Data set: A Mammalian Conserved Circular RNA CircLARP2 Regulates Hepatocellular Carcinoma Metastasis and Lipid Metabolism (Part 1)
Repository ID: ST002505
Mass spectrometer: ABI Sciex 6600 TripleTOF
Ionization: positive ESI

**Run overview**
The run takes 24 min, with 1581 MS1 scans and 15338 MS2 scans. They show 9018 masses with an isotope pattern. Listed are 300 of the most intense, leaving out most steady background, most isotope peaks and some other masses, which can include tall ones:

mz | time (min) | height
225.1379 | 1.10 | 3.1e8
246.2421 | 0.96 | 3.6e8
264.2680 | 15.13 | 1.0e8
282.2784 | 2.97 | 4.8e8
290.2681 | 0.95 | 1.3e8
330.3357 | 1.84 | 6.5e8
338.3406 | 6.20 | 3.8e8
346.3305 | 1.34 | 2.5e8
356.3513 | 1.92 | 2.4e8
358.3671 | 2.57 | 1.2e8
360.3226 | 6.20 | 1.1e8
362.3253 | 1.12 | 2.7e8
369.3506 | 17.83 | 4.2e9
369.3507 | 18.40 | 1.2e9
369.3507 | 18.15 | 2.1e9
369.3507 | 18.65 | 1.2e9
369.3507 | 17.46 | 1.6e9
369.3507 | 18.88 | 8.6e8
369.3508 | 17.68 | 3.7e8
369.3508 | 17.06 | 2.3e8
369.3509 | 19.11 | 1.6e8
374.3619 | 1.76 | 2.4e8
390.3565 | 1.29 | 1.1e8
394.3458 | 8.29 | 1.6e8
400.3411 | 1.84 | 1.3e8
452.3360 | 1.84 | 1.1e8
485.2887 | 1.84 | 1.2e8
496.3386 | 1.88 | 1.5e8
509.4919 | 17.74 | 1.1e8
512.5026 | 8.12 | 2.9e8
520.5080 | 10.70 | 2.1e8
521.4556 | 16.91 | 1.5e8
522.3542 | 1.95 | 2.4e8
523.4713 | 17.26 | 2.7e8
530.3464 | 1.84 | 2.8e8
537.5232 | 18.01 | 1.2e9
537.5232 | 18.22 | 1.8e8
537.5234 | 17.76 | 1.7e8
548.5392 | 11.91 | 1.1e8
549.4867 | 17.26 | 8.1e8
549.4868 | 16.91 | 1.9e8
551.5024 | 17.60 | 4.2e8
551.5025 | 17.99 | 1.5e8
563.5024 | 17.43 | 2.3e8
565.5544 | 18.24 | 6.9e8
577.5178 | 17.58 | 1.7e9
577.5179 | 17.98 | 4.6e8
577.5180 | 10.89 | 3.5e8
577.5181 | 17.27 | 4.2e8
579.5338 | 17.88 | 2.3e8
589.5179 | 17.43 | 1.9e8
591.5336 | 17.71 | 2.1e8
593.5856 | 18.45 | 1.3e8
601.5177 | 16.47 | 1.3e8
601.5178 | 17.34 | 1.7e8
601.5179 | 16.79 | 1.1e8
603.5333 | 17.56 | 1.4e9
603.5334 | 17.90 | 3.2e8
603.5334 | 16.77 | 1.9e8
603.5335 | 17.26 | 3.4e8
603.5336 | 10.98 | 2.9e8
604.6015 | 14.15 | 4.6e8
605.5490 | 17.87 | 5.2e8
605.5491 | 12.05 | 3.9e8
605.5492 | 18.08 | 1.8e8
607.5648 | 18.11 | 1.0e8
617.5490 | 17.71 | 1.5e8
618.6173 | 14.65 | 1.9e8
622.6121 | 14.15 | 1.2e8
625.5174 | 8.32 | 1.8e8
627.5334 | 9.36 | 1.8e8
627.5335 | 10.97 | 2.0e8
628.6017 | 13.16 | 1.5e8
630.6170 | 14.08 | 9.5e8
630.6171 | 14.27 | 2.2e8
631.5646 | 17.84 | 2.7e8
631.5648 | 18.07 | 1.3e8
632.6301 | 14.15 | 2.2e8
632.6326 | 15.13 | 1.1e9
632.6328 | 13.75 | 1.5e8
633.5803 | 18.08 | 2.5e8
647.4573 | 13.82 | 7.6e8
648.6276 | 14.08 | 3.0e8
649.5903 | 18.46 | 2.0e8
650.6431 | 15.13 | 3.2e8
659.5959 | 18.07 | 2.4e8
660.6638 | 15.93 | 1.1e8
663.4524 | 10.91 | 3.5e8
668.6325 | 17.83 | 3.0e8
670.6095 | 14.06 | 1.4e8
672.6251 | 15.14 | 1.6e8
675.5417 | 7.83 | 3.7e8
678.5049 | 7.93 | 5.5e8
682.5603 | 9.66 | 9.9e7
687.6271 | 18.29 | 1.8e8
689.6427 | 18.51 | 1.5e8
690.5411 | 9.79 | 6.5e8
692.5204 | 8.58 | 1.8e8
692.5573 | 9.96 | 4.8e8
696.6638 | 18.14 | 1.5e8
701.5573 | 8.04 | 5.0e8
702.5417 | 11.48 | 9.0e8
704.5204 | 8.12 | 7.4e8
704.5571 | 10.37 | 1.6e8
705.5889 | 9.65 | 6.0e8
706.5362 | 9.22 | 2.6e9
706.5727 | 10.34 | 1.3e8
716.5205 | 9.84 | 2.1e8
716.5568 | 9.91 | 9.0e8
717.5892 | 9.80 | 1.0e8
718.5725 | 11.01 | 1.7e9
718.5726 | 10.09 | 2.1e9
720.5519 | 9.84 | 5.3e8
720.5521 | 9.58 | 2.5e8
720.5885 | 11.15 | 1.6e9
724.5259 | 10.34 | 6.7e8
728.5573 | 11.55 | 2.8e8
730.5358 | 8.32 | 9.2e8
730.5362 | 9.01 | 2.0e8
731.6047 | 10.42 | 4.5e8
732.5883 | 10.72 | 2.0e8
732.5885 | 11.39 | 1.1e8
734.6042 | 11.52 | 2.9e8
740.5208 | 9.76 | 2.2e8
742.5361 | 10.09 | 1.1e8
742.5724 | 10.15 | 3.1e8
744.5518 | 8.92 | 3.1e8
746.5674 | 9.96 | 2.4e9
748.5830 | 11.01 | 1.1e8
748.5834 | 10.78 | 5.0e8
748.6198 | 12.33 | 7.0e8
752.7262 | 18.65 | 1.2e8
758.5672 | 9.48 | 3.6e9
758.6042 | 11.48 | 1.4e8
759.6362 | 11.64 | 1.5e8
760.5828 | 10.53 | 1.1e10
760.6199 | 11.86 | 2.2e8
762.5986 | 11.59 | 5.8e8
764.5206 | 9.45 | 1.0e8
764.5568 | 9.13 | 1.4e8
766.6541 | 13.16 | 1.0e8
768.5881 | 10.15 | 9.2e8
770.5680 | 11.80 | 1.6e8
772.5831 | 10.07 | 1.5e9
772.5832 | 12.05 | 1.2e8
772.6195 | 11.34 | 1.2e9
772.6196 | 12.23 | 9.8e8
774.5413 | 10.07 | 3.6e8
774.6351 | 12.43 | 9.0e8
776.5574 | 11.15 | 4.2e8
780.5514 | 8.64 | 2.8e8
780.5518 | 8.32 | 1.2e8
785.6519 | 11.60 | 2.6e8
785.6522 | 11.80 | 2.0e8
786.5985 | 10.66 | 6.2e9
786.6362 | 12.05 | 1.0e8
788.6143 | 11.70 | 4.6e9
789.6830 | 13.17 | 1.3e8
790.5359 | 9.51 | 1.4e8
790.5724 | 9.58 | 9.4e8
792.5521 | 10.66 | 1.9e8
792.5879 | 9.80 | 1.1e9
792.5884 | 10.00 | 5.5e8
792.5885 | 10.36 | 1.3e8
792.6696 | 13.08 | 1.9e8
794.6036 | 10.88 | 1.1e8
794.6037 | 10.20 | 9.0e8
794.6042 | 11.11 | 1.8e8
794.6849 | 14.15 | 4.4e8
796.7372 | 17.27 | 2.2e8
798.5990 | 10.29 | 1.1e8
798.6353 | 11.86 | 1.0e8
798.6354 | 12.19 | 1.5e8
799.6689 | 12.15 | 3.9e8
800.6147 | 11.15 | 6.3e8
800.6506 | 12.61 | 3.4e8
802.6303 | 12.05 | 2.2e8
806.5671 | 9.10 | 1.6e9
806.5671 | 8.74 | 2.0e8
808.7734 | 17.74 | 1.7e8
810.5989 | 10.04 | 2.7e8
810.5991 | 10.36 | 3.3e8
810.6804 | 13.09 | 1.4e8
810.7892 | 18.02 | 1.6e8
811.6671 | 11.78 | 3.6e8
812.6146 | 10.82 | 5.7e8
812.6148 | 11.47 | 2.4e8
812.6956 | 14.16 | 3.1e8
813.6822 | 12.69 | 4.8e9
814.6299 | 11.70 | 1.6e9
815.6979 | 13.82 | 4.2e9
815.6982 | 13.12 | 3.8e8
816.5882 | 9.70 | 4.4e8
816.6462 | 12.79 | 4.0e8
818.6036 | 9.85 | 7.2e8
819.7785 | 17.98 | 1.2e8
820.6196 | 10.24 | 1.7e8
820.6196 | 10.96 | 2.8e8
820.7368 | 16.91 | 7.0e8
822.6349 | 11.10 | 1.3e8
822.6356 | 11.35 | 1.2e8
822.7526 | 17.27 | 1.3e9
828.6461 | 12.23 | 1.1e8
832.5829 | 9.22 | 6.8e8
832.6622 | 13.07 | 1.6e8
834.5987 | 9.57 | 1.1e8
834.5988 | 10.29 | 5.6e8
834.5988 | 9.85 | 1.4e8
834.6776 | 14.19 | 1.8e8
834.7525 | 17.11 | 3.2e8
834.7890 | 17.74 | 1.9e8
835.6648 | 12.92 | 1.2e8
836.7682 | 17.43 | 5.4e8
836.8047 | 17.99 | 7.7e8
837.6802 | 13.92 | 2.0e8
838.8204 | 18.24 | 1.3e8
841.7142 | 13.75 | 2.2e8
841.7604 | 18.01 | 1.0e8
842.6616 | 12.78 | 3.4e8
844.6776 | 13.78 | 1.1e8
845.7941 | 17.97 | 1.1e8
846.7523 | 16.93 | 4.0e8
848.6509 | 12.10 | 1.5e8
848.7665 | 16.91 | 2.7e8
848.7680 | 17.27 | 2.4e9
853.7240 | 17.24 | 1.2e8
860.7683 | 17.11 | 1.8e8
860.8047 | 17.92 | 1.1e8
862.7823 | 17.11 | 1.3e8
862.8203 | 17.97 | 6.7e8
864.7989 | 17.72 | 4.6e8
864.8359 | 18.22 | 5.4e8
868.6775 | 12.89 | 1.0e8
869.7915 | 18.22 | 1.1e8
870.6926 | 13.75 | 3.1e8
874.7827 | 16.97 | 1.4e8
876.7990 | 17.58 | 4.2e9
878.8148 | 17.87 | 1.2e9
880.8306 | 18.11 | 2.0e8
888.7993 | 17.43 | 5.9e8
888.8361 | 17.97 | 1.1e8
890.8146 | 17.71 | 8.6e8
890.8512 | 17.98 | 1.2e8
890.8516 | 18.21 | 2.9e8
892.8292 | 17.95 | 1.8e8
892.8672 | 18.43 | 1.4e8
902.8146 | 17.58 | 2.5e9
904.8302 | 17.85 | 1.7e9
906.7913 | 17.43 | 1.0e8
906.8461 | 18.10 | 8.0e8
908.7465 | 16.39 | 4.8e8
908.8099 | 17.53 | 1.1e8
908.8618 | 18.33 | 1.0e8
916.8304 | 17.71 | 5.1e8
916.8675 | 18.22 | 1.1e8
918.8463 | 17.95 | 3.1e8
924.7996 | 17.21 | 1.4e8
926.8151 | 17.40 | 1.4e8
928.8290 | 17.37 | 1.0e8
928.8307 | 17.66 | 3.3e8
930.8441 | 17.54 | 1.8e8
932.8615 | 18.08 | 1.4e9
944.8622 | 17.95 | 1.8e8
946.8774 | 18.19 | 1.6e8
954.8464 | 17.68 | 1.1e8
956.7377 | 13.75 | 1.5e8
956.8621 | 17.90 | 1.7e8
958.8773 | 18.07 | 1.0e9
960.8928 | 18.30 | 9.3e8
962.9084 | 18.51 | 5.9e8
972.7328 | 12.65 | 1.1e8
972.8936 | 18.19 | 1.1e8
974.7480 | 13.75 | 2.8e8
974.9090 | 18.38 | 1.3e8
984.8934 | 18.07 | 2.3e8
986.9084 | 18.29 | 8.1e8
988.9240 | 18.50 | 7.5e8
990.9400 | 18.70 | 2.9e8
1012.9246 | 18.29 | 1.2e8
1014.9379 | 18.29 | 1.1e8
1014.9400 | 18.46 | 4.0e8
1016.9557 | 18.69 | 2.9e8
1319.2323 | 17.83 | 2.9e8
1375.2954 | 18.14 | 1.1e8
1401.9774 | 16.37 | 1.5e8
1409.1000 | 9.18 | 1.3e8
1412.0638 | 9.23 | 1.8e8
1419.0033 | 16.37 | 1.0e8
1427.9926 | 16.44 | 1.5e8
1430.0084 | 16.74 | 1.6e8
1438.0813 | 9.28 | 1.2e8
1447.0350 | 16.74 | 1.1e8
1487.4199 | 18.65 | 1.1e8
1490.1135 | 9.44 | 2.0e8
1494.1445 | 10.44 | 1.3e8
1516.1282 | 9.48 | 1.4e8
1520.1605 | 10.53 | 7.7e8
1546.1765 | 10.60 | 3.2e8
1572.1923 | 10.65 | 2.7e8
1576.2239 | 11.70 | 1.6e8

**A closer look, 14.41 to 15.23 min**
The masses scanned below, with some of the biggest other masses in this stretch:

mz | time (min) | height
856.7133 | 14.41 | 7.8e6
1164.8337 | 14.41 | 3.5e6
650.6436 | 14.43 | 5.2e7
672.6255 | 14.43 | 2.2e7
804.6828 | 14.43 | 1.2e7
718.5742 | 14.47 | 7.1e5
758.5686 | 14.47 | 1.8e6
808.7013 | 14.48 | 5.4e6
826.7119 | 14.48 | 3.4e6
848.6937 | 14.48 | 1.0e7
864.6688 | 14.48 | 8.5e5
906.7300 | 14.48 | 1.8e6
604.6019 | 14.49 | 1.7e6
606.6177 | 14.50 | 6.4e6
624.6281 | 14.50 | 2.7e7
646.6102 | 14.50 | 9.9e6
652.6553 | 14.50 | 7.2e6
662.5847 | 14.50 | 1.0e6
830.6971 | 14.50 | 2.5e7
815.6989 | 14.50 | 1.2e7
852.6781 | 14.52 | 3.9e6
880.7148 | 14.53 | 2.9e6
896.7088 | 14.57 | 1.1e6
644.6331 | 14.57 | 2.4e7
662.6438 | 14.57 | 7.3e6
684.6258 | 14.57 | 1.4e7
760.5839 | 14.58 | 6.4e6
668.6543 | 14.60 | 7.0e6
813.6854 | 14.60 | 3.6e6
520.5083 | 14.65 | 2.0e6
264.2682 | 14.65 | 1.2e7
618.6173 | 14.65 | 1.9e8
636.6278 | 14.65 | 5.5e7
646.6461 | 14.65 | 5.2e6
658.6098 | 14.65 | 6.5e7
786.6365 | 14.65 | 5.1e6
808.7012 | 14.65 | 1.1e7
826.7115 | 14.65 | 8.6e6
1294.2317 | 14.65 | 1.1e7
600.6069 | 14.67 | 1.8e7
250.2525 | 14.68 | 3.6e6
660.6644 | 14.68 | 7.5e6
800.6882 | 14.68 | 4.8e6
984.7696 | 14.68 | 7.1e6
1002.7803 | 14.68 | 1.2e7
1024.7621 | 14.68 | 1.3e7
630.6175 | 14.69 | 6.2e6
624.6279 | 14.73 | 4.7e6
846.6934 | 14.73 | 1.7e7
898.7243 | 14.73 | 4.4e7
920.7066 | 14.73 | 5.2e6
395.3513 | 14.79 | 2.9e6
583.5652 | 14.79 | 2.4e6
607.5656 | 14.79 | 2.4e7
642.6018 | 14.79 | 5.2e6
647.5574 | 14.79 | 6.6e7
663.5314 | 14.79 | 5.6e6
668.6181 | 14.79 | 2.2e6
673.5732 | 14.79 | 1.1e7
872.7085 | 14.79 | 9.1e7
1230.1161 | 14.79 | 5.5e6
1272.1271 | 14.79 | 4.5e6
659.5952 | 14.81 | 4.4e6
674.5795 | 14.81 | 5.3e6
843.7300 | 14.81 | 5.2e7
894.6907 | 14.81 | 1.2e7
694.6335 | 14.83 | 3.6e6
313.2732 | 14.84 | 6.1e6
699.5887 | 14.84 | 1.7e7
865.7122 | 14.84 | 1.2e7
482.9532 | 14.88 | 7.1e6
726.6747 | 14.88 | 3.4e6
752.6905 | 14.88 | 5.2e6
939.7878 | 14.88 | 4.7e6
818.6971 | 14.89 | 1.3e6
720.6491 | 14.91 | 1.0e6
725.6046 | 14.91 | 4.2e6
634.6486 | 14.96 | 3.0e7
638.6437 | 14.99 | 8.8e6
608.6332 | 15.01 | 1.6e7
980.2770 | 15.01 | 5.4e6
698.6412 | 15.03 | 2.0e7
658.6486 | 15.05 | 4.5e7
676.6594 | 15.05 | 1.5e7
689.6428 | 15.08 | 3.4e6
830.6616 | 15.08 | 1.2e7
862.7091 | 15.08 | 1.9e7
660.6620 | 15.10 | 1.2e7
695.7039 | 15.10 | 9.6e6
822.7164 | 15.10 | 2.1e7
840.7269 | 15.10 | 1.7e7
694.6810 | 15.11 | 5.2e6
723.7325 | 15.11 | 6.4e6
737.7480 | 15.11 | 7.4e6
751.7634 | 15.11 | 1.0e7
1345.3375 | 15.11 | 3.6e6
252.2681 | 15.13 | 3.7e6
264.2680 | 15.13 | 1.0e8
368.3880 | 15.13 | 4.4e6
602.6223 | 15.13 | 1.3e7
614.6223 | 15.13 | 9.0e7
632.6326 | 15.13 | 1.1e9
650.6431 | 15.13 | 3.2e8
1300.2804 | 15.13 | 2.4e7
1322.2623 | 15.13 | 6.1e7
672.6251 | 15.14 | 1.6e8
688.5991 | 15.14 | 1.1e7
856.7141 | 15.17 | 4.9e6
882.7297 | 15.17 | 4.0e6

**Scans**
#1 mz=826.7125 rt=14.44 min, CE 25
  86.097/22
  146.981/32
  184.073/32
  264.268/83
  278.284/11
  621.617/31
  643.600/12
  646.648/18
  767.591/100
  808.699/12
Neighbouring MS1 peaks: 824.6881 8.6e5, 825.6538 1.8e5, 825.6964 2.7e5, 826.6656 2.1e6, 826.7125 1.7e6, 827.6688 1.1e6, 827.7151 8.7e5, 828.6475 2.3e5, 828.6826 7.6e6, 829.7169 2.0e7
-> By mass alone: 86.097 C5H12N+. Formula: undetermined. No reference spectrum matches. The spectrum may be mixed.

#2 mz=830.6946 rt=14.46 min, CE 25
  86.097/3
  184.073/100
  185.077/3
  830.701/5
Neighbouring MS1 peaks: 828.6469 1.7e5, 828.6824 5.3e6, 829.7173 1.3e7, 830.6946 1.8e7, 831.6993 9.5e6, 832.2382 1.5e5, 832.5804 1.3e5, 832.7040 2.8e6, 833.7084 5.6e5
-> Probably PC O-40:1, C48H96NO7P, as [M+H]+.
Peaks: 184.073 = C5H15NO4P+ | 830.701 = C48H97NO7P+ precursor

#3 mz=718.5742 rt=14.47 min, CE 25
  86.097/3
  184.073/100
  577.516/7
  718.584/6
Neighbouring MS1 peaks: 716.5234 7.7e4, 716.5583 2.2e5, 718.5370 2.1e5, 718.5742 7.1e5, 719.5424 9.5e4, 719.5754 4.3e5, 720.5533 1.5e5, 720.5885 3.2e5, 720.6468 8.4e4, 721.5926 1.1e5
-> Ion C40H81NO7P+, likely [M+H]+ of C40H80NO7P; structure open.
Peaks: 184.073 = C5H15NO4P+

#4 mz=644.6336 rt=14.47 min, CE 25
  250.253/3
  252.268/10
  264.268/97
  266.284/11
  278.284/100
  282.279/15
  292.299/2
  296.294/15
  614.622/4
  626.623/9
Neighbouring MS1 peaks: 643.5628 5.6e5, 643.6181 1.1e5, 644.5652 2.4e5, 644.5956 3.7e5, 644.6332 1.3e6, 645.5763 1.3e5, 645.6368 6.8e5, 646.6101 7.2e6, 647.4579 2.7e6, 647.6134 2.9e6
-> Composition C43H82NO2+; not identified further.
Peaks: 252.268 = C17H34N+ | 264.268 = C18H34N+ | 266.284 = C18H36N+ | 278.284 = C19H36N+ | 282.279 = C18H36NO+ | 626.623 = C43H80NO+

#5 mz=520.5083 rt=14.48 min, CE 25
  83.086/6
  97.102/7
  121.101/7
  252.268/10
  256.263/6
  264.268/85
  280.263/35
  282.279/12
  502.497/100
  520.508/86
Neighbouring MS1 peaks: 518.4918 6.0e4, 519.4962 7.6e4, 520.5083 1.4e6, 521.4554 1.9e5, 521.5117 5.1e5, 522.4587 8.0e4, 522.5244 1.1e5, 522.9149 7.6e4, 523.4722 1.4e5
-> The fragments point to ceramide: Cer 18:1;O2/16:0, C34H67NO3, [M+H-H2O]+.
Peaks: 83.086 = C6H11+ | 97.102 = C7H13+ | 121.101 = C9H13+ | 252.268 = C17H34N+ | 264.268 = C18H34N+ | 280.263 = C18H34NO+ | 282.279 = C18H36NO+ | 502.497 = C34H64NO+ | 520.508 = C34H66NO2+ precursor

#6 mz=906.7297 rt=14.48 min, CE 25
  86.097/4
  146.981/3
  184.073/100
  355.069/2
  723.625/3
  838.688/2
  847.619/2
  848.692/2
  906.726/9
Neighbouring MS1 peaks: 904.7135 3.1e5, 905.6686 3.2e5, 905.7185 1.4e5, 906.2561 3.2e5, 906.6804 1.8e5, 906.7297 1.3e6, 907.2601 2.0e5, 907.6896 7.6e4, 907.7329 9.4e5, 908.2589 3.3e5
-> Ion C54H101NO7P+, likely [M+H]+ of C54H100NO7P; structure open.
Peaks: 86.097 = C5H12N+ | 184.073 = C5H15NO4P+ | 906.726 = C54H101NO7P+ precursor

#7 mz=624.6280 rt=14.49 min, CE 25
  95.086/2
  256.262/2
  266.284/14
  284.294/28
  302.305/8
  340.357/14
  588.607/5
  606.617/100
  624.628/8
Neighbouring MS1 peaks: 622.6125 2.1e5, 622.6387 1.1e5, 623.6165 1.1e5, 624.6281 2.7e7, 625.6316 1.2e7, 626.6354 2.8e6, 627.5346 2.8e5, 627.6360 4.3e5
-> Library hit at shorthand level: Cer 40:0;O2 | C40H81NO3 | [M+H]+.
Peaks: 95.086 = C7H11+ | 266.284 = C18H36N+ | 284.294 = C18H38NO+ | 302.305 = C18H40NO2+ | 340.357 = C22H46NO+ | 588.607 = C40H78NO+ | 606.617 = C40H80NO2+ | 624.628 = C40H82NO3+ precursor

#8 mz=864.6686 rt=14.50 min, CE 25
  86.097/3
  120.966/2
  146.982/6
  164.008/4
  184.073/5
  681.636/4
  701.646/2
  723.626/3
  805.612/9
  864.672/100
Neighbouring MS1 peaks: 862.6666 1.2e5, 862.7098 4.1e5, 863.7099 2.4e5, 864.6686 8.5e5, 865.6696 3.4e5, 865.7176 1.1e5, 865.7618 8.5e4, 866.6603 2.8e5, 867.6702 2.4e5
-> By mass alone: 86.097 C5H12N+. Formula: undetermined. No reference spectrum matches.

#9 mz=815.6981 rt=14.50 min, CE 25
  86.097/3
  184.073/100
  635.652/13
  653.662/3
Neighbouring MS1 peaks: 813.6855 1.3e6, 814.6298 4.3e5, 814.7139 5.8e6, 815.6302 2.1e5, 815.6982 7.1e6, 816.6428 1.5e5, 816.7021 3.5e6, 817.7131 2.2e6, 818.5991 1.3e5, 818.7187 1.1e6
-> Level 3: SM 42:1;O2 | C47H95N2O6P | [M+H]+.
Peaks: 184.073 = C5H15NO4P+ | 635.652 = C46H83+

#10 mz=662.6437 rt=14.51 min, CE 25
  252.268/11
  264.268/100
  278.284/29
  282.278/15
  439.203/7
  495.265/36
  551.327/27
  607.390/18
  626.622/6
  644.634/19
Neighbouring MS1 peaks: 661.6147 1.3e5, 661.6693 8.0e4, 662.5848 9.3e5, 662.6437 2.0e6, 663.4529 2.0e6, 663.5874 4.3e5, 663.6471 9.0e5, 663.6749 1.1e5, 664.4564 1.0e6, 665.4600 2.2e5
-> Fragments are those of a ceramide. Mass fits Cer 18:1;O2/25:1, C43H83NO3, as [M+H]+.
Peaks: 252.268 = C17H34N+ | 264.268 = C18H34N+ | 278.284 = C19H36N+ | 282.278 = C18H36NO+ | 626.622 = C43H80NO+ | 644.634 = C43H82NO2+

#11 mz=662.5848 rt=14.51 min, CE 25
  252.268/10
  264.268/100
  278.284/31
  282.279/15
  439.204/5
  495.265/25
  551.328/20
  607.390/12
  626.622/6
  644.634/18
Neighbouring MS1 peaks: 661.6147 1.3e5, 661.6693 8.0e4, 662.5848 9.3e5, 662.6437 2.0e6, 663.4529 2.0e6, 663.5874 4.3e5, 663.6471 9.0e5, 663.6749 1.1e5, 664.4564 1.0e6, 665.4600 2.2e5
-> Appears at about the same time as scan 7, and together they fit one molecule, C40H81NO3, as [M+H]+ there and [M+K]+ here. A weak lead: Cer 40:0;O2, C40H81NO3, [M+K]+. This ion alone may not settle the call. The spectrum may be mixed.
Peaks: 252.268 = C17H34N+ | 264.268 = C18H34N+ | 278.284 = C19H36N+ | 282.279 = C18H36NO+

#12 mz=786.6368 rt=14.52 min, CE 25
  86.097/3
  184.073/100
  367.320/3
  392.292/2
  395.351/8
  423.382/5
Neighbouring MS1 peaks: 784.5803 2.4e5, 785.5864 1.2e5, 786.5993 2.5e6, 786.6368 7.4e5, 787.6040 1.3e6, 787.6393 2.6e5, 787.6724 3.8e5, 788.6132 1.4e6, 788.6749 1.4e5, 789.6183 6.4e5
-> Ion C45H89NO7P+, likely [M+H]+ of C45H88NO7P; structure open.
Peaks: 184.073 = C5H15NO4P+ | 395.351 = C25H47O3+

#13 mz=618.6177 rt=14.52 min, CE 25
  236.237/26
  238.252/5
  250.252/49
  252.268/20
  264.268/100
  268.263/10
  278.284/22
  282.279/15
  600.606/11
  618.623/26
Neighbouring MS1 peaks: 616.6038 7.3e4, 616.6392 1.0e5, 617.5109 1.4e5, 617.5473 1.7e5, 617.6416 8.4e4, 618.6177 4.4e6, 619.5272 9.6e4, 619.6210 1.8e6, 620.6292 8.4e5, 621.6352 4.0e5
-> ceramide; Cer 41:1;O2; C41H81NO3; [M+H-H2O]+.
Peaks: 236.237 = C16H30N+ | 238.252 = C16H32N+ | 250.252 = C17H32N+ | 252.268 = C17H34N+ | 264.268 = C18H34N+ | 268.263 = C17H34NO+ | 278.284 = C19H36N+ | 282.279 = C18H36NO+ | 618.623 = C41H80NO2+ precursor

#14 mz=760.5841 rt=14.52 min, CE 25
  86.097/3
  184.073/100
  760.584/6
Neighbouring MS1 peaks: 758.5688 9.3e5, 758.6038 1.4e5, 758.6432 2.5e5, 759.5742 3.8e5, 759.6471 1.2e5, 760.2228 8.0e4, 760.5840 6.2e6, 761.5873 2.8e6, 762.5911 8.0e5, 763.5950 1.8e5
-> Ion C42H83NO8P+, likely [M+H]+ of C42H82NO8P; structure open.
Peaks: 184.073 = C5H15NO4P+ | 760.584 = C42H83NO8P+ precursor

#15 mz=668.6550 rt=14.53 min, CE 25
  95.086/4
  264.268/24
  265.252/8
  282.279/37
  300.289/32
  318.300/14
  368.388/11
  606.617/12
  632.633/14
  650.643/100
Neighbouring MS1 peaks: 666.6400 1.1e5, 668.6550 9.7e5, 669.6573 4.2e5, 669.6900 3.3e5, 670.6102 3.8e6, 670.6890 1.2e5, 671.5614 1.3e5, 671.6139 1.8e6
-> Ion C42H86NO4+, likely [M+H]+ of C42H85NO4; structure open.
Peaks: 264.268 = C18H34N+ | 282.279 = C18H36NO+ | 300.289 = C18H38NO2+ | 318.300 = C18H40NO3+ | 368.388 = C24H50NO+ | 632.633 = C42H82NO2+ | 650.643 = C42H84NO3+

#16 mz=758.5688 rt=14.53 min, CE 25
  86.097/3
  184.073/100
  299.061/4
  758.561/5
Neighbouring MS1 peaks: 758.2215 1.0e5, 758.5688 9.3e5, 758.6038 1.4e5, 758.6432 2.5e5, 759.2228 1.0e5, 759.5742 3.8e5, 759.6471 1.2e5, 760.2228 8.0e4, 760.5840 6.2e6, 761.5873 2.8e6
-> Fragments are those of a phosphatidylcholine. Mass fits PC 34:2, C42H80NO8P, as [M+H]+.
Peaks: 184.073 = C5H15NO4P+ | 758.561 = C42H81NO8P+ precursor

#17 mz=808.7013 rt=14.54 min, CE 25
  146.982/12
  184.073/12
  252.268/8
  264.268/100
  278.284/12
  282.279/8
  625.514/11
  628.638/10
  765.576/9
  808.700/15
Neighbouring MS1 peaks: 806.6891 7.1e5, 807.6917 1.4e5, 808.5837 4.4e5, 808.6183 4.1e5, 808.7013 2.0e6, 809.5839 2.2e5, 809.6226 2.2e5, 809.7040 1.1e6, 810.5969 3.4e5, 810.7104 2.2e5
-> Ion C49H94NO7+, likely [M+H-H2O]+ of C49H95NO8; structure open.
Peaks: 252.268 = C17H34N+ | 264.268 = C18H34N+ | 278.284 = C19H36N+ | 282.279 = C18H36NO+ | 628.638 = C43H82NO+ | 808.700 = C49H94NO7+ precursor

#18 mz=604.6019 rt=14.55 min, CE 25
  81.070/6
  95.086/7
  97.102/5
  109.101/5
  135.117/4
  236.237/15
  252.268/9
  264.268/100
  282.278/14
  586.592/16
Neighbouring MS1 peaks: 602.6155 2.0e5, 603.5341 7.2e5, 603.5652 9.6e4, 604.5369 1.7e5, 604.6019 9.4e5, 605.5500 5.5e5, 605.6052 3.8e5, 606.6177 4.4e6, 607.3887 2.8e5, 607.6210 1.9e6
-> Composition C40H78NO2+; not identified further.
Peaks: 81.070 = C6H9+ | 95.086 = C7H11+ | 97.102 = C7H13+ | 109.101 = C8H13+ | 135.117 = C10H15+ | 236.237 = C16H30N+ | 252.268 = C17H34N+ | 264.268 = C18H34N+ | 586.592 = C40H76NO+

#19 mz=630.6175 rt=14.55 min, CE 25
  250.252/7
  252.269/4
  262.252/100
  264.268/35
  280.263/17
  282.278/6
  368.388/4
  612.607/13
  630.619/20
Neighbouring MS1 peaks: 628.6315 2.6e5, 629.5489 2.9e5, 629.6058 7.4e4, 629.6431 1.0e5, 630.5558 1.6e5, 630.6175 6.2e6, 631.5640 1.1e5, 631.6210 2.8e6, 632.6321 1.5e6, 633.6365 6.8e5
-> [M+H-H2O]+ of Cer 42:2;O2, C42H81NO3 (rule-based lipid annotation).
Peaks: 262.252 = C18H32N+ | 264.268 = C18H34N+ | 280.263 = C18H34NO+ | 368.388 = C24H50NO+ | 612.607 = C42H78NO+ | 630.619 = C42H80NO2+ precursor

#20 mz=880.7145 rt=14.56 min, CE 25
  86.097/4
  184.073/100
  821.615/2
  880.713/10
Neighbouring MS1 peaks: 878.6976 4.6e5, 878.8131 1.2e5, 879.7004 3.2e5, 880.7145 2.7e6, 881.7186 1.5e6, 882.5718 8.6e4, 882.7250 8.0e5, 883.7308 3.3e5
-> Lipid: PC O-44:4 (C52H98NO7P, [M+H]+). Sum composition; the individual chains are not resolved.
Peaks: 86.097 = C5H12N+ | 184.073 = C5H15NO4P+ | 880.713 = C52H99NO7P+ precursor

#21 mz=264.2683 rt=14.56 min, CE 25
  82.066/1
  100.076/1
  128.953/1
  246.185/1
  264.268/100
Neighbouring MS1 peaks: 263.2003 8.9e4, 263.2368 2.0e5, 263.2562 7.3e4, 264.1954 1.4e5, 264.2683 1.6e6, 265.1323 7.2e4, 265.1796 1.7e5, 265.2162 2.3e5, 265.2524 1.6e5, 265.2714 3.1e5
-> Composition C18H34N+; not identified further. A better scan would help confirm this.

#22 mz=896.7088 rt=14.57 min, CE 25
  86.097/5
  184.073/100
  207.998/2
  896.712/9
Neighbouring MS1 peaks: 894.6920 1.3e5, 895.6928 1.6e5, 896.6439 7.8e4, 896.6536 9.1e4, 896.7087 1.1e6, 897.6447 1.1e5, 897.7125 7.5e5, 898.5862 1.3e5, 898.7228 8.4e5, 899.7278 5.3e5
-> Level 3: PC 44:3 | C52H98NO8P | [M+H]+.
Peaks: 86.097 = C5H12N+ | 184.073 = C5H15NO4P+ | 896.712 = C52H99NO8P+ precursor

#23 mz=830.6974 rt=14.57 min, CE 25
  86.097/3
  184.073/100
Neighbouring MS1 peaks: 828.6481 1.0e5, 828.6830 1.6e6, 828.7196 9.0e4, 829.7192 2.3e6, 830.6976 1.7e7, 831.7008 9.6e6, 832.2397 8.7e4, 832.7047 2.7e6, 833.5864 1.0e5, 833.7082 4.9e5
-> Lipid PC O-40:1 (C48H96NO7P, [M+H]+); chains and positions are not fixed.
Peaks: 184.073 = C5H15NO4P+

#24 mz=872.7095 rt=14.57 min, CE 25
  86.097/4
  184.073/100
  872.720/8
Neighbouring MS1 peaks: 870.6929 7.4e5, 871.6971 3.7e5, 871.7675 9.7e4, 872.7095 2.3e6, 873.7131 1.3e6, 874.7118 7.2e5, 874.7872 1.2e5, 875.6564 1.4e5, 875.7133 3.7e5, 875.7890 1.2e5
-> Ion C50H99NO8P+, likely [M+H]+ of C50H98NO8P; structure open. Likely class: Glycerophospholipids.
Peaks: 184.073 = C5H15NO4P+ | 872.720 = C50H99NO8P+ precursor

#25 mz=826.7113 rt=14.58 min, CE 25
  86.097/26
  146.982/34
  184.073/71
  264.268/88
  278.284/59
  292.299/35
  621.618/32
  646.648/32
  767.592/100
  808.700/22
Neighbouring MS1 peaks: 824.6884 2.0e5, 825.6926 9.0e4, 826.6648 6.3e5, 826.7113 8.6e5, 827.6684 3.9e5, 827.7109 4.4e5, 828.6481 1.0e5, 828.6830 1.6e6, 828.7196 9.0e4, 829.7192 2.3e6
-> HexCer 43:1;O2, C49H95NO8, [M+H]+; hexosylceramide by its class-specific fragments.
Peaks: 264.268 = C18H34N+ | 278.284 = C19H36N+ | 292.299 = C20H38N+ | 621.618 = C41H81O3+ | 646.648 = C43H84NO2+

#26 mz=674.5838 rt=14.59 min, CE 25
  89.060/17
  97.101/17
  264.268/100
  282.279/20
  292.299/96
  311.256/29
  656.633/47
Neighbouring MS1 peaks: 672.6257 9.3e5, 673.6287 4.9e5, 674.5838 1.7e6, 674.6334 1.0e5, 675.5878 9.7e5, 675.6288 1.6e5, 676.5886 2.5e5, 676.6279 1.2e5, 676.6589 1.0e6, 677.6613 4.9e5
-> Lipid Cer 41:1;O2 (C41H81NO3, [M+K]+); chains and positions are not fixed. This ion alone may not settle the call.
Peaks: 97.101 = C7H13+ | 264.268 = C18H34N+ | 282.279 = C18H36NO+ | 292.299 = C20H38N+

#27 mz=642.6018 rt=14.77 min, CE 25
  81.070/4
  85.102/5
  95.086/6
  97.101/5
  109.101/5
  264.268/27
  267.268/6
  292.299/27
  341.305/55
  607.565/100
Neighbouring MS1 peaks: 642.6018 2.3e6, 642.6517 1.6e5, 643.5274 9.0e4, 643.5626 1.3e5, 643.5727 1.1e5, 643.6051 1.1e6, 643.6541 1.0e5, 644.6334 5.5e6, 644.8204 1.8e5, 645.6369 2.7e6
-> Composition C39H80NO5+; not identified further. Likely class: Glycerolipids.
Peaks: 85.102 = C6H13+ | 95.086 = C7H11+ | 97.101 = C7H13+ | 109.101 = C8H13+ | 264.268 = C18H34N+ | 267.268 = C18H35O+ | 292.299 = C20H38N+ | 341.305 = C21H41O3+ | 607.565 = C39H75O4+

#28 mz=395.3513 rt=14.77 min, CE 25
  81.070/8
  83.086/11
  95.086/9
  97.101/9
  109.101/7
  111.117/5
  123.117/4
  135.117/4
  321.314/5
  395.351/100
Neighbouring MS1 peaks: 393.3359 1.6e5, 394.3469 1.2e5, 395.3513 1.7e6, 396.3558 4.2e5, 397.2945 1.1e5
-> Composition C25H47O3+; not identified further.
Peaks: 81.070 = C6H9+ | 83.086 = C6H11+ | 95.086 = C7H11+ | 97.101 = C7H13+ | 109.101 = C8H13+ | 111.117 = C8H15+ | 123.117 = C9H15+ | 135.117 = C10H15+ | 321.314 = C22H41O+ | 395.351 = C25H47O3+ precursor

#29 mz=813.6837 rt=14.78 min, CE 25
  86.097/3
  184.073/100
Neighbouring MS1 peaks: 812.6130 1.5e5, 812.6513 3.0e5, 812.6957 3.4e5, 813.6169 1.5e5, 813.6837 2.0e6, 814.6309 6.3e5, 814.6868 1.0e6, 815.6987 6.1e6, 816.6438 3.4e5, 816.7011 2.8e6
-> sphingomyelin; SM 42:2;O2; C47H93N2O6P; [M+H]+.
Peaks: 184.073 = C5H15NO4P+

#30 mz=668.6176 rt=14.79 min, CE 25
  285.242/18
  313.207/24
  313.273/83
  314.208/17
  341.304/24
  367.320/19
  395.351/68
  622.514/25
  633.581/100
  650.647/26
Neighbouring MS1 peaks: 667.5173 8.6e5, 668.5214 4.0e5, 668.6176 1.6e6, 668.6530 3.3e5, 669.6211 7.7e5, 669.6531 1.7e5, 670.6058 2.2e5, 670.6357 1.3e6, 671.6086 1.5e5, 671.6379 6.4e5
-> DG 16:0_22:1, C41H78O5, [M+NH4]+; diacylglycerol by its class-specific fragments. Chain lengths come from the fragments; sn-positions and double-bond positions are open.
Peaks: 285.242 = C17H33O3+ | 367.320 = C23H43O3+ | 395.351 = C25H47O3+ | 633.581 = C41H77O4+

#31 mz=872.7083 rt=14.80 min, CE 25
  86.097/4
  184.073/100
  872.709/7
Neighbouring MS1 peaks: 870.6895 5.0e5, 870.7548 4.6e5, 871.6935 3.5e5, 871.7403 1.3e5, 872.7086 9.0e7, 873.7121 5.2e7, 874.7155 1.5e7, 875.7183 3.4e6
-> Ion C50H99NO8P+, likely [M+H]+ of C50H98NO8P; structure open.
Peaks: 184.073 = C5H15NO4P+ | 872.709 = C50H99NO8P+ precursor

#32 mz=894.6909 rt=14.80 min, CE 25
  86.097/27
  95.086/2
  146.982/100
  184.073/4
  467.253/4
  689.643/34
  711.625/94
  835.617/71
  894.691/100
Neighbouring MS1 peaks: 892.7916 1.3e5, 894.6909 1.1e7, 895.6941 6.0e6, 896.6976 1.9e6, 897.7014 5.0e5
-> This mass peaks at the same time as that of scan 24, and the two masses fit one molecule, C50H98NO8P, as [M+H]+ there and [M+Na]+ here. Lipid PC 42:1 (C50H98NO8P, [M+Na]+); chains and positions are not fixed. This ion alone may not settle the call.
Peaks: 86.097 = C5H12N+ | 146.982 = C2H5NaO4P+ | 711.625 = C45H84NaO4+ | 835.617 = C47H89NaO8P+ | 894.691 = C50H98NNaO8P+ precursor

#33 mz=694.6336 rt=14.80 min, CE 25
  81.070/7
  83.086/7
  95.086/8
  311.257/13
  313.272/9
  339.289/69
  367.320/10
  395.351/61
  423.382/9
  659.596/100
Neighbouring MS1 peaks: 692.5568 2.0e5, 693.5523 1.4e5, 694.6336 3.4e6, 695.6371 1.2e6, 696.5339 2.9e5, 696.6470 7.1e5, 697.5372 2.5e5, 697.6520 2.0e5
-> Lipid: DG 18:1_22:1 (C43H80O5, [M+NH4]+).
Peaks: 81.070 = C6H9+ | 83.086 = C6H11+ | 95.086 = C7H11+ | 339.289 = C21H39O3+ | 367.320 = C23H43O3+ | 395.351 = C25H47O3+ | 659.596 = C43H79O4+

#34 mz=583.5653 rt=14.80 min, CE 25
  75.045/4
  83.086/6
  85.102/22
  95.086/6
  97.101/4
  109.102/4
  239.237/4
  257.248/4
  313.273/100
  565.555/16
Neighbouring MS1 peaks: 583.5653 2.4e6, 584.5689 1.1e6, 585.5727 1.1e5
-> Composition C37H75O4+; not identified further. Likely class: Glycerolipids.
Peaks: 75.045 = C3H7O2+ | 83.086 = C6H11+ | 85.102 = C6H13+ | 95.086 = C7H11+ | 97.101 = C7H13+ | 313.273 = C19H37O3+ | 565.555 = C37H73O3+

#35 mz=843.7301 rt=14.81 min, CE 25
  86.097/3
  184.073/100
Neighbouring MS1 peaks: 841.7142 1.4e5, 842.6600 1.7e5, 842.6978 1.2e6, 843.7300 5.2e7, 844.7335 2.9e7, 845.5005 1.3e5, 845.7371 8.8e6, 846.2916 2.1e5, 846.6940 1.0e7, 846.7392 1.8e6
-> Composition C49H100N2O6P+; not identified further.
Peaks: 184.073 = C5H15NO4P+

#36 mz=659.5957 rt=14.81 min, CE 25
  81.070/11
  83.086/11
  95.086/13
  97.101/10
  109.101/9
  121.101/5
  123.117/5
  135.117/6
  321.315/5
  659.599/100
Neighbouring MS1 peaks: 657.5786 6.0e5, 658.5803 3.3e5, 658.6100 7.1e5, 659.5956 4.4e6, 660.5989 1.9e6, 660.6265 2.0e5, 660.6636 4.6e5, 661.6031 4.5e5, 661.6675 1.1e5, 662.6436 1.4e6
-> Composition C43H79O4+; not identified further.
Peaks: 81.070 = C6H9+ | 83.086 = C6H11+ | 95.086 = C7H11+ | 97.101 = C7H13+ | 109.101 = C8H13+ | 121.101 = C9H13+ | 123.117 = C9H15+ | 135.117 = C10H15+ | 321.315 = C22H41O+ | 659.599 = C43H79O4+ precursor

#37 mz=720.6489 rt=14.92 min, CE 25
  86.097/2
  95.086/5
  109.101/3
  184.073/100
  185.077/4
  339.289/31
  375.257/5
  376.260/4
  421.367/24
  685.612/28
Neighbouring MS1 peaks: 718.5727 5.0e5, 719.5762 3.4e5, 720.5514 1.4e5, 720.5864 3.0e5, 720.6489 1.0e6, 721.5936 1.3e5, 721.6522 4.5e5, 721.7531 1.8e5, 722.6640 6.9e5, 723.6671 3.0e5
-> The fragments point to diacylglycerol: DG 18:1_24:2, C45H82O5, [M+NH4]+.
Peaks: 95.086 = C7H11+ | 339.289 = C21H39O3+ | 421.367 = C27H49O3+ | 685.612 = C45H81O4+

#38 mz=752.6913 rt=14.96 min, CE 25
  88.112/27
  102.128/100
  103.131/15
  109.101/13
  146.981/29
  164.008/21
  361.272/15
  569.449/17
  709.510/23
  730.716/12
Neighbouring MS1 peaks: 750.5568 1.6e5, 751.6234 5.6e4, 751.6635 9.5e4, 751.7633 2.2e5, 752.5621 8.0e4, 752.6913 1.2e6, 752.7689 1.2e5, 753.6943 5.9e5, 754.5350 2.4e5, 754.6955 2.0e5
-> By mass alone: 109.101 C8H13+, 102.128 C6H16N+, 88.112 C5H14N+. Tentative formulas, best first: C50H90NO3+, score 0.44. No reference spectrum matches.

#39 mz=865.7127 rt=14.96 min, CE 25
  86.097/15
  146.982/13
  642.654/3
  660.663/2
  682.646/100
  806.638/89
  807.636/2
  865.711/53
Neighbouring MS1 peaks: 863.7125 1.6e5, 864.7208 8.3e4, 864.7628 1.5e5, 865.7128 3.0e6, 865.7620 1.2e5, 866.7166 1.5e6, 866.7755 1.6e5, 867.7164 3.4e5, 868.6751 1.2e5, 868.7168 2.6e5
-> A weak lead: SM 44:1;O2, C49H99N2O6P, [M+Na]+.
Peaks: 86.097 = C5H12N+ | 146.982 = C2H5NaO4P+ | 682.646 = C44H85NNaO2+ | 806.638 = C46H90NNaO6P+ | 865.711 = C49H99N2NaO6P+ precursor

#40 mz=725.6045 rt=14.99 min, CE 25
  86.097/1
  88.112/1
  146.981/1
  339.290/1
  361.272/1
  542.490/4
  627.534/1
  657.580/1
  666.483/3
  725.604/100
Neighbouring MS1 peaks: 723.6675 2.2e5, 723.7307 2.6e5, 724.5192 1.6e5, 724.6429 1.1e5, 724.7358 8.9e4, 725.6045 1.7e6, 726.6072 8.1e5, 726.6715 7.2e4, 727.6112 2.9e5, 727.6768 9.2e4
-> Comes out with scan 37, and together they fit one molecule, C45H82O5, as [M+NH4]+ there and [M+Na]+ here. Without that clue: By mass alone: 88.112 C5H14N+, 86.097 C5H12N+. Often a marker: 86.097 (leucine or isoleucine immonium); isomers are possible. Formula: undetermined. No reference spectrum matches.

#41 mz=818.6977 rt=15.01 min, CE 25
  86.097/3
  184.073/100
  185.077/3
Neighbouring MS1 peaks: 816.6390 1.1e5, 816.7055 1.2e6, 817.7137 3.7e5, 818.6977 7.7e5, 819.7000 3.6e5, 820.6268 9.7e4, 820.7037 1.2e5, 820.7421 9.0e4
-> ether phosphatidylcholine; PC O-39:0; C47H96NO7P; [M+H]+.
Peaks: 184.073 = C5H15NO4P+

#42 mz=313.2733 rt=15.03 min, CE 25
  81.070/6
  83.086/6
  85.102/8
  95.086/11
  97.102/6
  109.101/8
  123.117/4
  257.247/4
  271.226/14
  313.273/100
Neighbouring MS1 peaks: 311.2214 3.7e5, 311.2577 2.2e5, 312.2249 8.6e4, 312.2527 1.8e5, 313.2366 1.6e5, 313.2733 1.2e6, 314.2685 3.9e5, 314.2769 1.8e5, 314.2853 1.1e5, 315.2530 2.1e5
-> Composition C19H37O3+; not identified further.
Peaks: 81.070 = C6H9+ | 83.086 = C6H11+ | 85.102 = C6H13+ | 95.086 = C7H11+ | 97.102 = C7H13+ | 109.101 = C8H13+ | 123.117 = C9H15+ | 313.273 = C19H37O3+ precursor

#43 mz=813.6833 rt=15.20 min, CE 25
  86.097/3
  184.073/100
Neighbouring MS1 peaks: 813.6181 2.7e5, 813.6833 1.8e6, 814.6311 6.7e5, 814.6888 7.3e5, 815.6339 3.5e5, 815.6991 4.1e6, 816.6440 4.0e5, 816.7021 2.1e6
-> Fragments are those of a sphingomyelin. Mass fits SM 42:2;O2, C47H93N2O6P, as [M+H]+.
Peaks: 184.073 = C5H15NO4P+

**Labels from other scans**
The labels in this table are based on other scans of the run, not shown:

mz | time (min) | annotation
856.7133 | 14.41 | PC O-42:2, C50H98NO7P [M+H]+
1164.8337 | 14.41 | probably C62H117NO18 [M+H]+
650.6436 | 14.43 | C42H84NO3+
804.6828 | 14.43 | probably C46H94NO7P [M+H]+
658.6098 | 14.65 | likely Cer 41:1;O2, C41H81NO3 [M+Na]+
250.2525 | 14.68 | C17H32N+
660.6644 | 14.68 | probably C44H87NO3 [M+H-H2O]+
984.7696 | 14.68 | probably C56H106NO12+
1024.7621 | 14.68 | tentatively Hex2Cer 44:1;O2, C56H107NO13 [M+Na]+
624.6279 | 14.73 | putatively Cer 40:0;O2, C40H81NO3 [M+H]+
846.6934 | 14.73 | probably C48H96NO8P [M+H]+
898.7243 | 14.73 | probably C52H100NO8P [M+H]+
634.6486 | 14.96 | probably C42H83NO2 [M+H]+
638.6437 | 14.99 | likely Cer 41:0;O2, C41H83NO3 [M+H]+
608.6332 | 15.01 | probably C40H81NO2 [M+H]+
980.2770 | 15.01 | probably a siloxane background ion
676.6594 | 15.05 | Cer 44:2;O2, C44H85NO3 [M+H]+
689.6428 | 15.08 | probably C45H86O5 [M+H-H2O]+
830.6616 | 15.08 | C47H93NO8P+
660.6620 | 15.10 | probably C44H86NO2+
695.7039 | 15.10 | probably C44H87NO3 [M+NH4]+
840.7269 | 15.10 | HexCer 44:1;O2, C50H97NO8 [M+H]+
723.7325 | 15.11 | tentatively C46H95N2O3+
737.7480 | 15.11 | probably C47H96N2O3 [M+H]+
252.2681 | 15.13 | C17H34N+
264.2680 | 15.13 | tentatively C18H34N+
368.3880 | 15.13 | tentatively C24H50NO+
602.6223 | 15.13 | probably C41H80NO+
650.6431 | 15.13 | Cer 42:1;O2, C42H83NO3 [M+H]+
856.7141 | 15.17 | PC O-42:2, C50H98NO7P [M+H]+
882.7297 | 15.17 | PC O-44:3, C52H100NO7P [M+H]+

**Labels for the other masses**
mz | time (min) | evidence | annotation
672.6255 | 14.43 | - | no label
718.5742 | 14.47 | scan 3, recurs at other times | probably C40H80NO7P [M+H]+ (perhaps background, or a peak's tail)
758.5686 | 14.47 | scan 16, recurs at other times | PC 34:2, C42H80NO8P [M+H]+ (perhaps background, or a peak's tail)
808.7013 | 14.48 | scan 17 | probably C49H95NO8 [M+H-H2O]+
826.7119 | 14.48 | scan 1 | no label
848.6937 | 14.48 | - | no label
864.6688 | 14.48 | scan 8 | no label
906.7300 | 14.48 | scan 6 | probably C54H100NO7P [M+H]+
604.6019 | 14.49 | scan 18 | C40H78NO2+
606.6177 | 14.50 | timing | probably [M+H-H2O]+ of the molecule that gives 624.6281 (putatively Cer 40:0;O2)
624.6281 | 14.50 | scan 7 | putatively Cer 40:0;O2, C40H81NO3 [M+H]+
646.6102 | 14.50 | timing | probably [M+Na]+ of the molecule that gives 624.6281 (putatively Cer 40:0;O2)
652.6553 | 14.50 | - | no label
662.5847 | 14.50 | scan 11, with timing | probably [M+K]+ of the molecule that gives 624.6281 (putatively Cer 40:0;O2)
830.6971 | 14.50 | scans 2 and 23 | likely PC O-40:1, C48H96NO7P [M+H]+
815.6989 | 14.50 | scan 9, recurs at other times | SM 42:1;O2, C47H95N2O6P [M+H]+ (perhaps background, or a peak's tail)
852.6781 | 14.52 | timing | probably [M+Na]+ of the molecule that gives 830.6971 (likely PC O-40:1)
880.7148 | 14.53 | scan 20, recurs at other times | PC O-44:4, C52H98NO7P [M+H]+ (perhaps background, or a peak's tail)
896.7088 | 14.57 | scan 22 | PC 44:3, C52H98NO8P [M+H]+
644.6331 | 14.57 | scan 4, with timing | probably [M+H-H2O]+ of the molecule that gives 662.6438 (Cer 18:1;O2/25:1)
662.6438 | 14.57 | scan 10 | Cer 18:1;O2/25:1, C43H83NO3 [M+H]+
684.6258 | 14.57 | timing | probably [M+Na]+ of the molecule that gives 662.6438 (Cer 18:1;O2/25:1)
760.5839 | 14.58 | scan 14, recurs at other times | probably C42H82NO8P [M+H]+ (perhaps background, or a peak's tail)
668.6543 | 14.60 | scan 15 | probably C42H85NO4 [M+H]+
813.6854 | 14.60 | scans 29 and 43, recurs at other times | SM 42:2;O2, C47H93N2O6P [M+H]+ (perhaps background, or a peak's tail)
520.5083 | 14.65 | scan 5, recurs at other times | Cer 18:1;O2/16:0, C34H67NO3 [M+H-H2O]+ (perhaps background, or a peak's tail)
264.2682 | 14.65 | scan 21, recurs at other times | probably C18H34N+ (perhaps background, or a peak's tail)
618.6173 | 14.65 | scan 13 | Cer 41:1;O2, C41H81NO3 [M+H-H2O]+
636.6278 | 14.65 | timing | probably [M+H]+ of the molecule that gives 658.6098 (likely Cer 41:1;O2)
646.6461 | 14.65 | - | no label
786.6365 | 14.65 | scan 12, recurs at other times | probably C45H88NO7P [M+H]+ (perhaps background, or a peak's tail)
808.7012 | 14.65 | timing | probably [M+H-H2O]+ of the molecule that gives 826.7115 (HexCer 43:1;O2)
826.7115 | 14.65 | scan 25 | HexCer 43:1;O2, C49H95NO8 [M+H]+
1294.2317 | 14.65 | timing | probably [2M+Na]+ of the molecule that gives 658.6098 (likely Cer 41:1;O2)
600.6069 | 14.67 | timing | probably [M+H-2H2O]+ of the molecule that gives 618.6173 (Cer 41:1;O2)
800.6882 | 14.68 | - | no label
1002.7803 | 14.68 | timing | probably [M+H]+ of the molecule that gives 1024.7621 (tentatively Hex2Cer 44:1;O2)
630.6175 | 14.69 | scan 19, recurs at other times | Cer 42:2;O2, C42H81NO3 [M+H-H2O]+ (perhaps background, or a peak's tail)
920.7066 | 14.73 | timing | probably [M+Na]+ of the molecule that gives 898.7243 (C52H100NO8P)
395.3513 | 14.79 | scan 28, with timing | C25H47O3+, probably an in-source fragment of the molecule that gives 694.6335 (DG 18:1_22:1)
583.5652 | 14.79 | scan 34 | C37H75O4+
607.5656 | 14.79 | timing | probably [M+H-H2O]+ of the molecule that gives 642.6018 (C39H76O5)
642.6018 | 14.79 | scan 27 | C39H80NO5+, which with 647.5574, 663.5314, 607.5656 and 1272.1271 fits [M+NH4]+ of C39H76O5
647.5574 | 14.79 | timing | probably [M+Na]+ of the molecule that gives 642.6018 (C39H76O5)
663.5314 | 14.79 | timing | probably [M+K]+ of the molecule that gives 642.6018 (C39H76O5)
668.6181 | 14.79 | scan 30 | DG 16:0_22:1, C41H78O5 [M+NH4]+
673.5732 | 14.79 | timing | probably [M+Na]+ of the molecule that gives 668.6181 (DG 16:0_22:1)
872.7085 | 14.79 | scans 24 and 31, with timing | probably [M+H]+ of the molecule that gives 894.6907 (likely PC 42:1)
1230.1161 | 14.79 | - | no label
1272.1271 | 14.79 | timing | probably [2M+Na]+ of the molecule that gives 642.6018 (C39H76O5)
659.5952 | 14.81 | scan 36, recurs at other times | C43H79O4+ (perhaps background, or a peak's tail)
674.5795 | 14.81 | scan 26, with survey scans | probably an isotope peak of 673.5732, and not the ion that its scan alone suggests
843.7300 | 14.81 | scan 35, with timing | probably [M+H]+ of the molecule that gives 865.7122 (tentatively SM 44:1;O2)
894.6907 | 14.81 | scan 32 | likely PC 42:1, C50H98NO8P [M+Na]+
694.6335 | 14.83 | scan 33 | DG 18:1_22:1, C43H80O5 [M+NH4]+
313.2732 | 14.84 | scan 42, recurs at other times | C19H37O3+ (perhaps background, or a peak's tail)
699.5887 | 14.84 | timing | probably [M+Na]+ of the molecule that gives 694.6335 (DG 18:1_22:1)
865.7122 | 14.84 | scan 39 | tentatively SM 44:1;O2, C49H99N2O6P [M+Na]+
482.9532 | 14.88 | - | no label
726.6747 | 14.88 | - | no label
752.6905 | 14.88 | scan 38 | no label
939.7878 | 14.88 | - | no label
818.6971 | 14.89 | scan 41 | PC O-39:0, C47H96NO7P [M+H]+
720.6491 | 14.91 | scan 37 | DG 18:1_24:2, C45H82O5 [M+NH4]+
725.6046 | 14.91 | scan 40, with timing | probably [M+Na]+ of the molecule that gives 720.6491 (DG 18:1_24:2)
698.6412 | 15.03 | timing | probably [M+Na]+ of the molecule that gives 676.6594 (Cer 44:2;O2)
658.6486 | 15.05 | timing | probably [M+H-H2O]+ of the molecule that gives 676.6594 (Cer 44:2;O2)
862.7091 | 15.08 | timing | probably [M+Na]+ of the molecule that gives 840.7269 (HexCer 44:1;O2)
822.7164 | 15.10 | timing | probably [M+H-H2O]+ of the molecule that gives 840.7269 (HexCer 44:1;O2)
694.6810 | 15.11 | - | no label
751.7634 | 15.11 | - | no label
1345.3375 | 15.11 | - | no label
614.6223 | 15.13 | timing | probably [M+H-2H2O]+ of the molecule that gives 650.6431 (Cer 42:1;O2)
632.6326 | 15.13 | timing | probably [M+H-H2O]+ of the molecule that gives 650.6431 (Cer 42:1;O2)
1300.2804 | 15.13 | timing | probably [2M+H]+ of the molecule that gives 650.6431 (Cer 42:1;O2)
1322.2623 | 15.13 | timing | probably [2M+Na]+ of the molecule that gives 650.6431 (Cer 42:1;O2)
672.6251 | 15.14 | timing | probably [M+Na]+ of the molecule that gives 650.6431 (Cer 42:1;O2)
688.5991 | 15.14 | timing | probably [M+K]+ of the molecule that gives 650.6431 (Cer 42:1;O2)

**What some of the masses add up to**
- At 14.50 min, 4 masses probably come from one molecule, putatively Cer 40:0;O2 (C40H81NO3): 624.6281 [M+H]+, 646.6102 [M+Na]+, 662.5847 [M+K]+ and 606.6177 [M+H-H2O]+.
- At 14.50 min, 2 masses probably come from one molecule, likely PC O-40:1 (C48H96NO7P): 830.6971 [M+H]+ and 852.6781 [M+Na]+.
- At 14.57 min, 3 masses probably come from one molecule, Cer 18:1;O2/25:1 (C43H83NO3): 662.6438 [M+H]+, 684.6258 [M+Na]+ and 644.6331 [M+H-H2O]+.
- At 14.65 min, 2 masses probably come from one molecule, HexCer 43:1;O2 (C49H95NO8): 826.7115 [M+H]+ and 808.7012 [M+H-H2O]+.
- At 14.65 min, 3 masses probably come from one molecule, likely Cer 41:1;O2 (C41H81NO3): 658.6098 [M+Na]+, 636.6278 [M+H]+ and 1294.2317 [2M+Na]+.
- At 14.65 min, 2 masses probably come from one molecule, Cer 41:1;O2 (C41H81NO3): 618.6173 [M+H-H2O]+ and 600.6069 [M+H-2H2O]+.
- At 14.68 min, 2 masses probably come from one molecule, tentatively Hex2Cer 44:1;O2 (C56H107NO13): 1024.7621 [M+Na]+ and 1002.7803 [M+H]+.
- At 14.73 min, 2 masses probably come from one molecule, C52H100NO8P: 898.7243 [M+H]+ and 920.7066 [M+Na]+.
- At 14.79 min, 2 masses probably come from one molecule, DG 16:0_22:1 (C41H78O5): 668.6181 [M+NH4]+ and 673.5732 [M+Na]+.
- At 14.79 min, 5 masses probably come from one molecule, C39H76O5: 642.6018 [M+NH4]+, 647.5574 [M+Na]+, 663.5314 [M+K]+, 607.5656 [M+H-H2O]+ and 1272.1271 [2M+Na]+.
- At 14.81 min, 2 masses probably come from one molecule, likely PC 42:1 (C50H98NO8P): 894.6907 [M+Na]+ and 872.7085 [M+H]+.
- At 14.83 min, 3 masses probably come from one molecule, DG 18:1_22:1 (C43H80O5): 694.6335 [M+NH4]+, 699.5887 [M+Na]+ and 395.3513 fragment.
- At 14.84 min, 2 masses probably come from one molecule, tentatively SM 44:1;O2 (C49H99N2O6P): 865.7122 [M+Na]+ and 843.7300 [M+H]+.
- At 14.91 min, 2 masses probably come from one molecule, DG 18:1_24:2 (C45H82O5): 720.6491 [M+NH4]+ and 725.6046 [M+Na]+.
- At 15.05 min, 3 masses probably come from one molecule, Cer 44:2;O2 (C44H85NO3): 676.6594 [M+H]+, 698.6412 [M+Na]+ and 658.6486 [M+H-H2O]+.
- At 15.10 min, 3 masses probably come from one molecule, HexCer 44:1;O2 (C50H97NO8): 840.7269 [M+H]+, 862.7091 [M+Na]+ and 822.7164 [M+H-H2O]+.
- At 15.13 min, 7 masses probably come from one molecule, Cer 42:1;O2 (C42H83NO3): 650.6431 [M+H]+, 672.6251 [M+Na]+, 688.5991 [M+K]+, 632.6326 [M+H-H2O]+, 614.6223 [M+H-2H2O]+, 1300.2804 [2M+H]+ and 1322.2623 [2M+Na]+.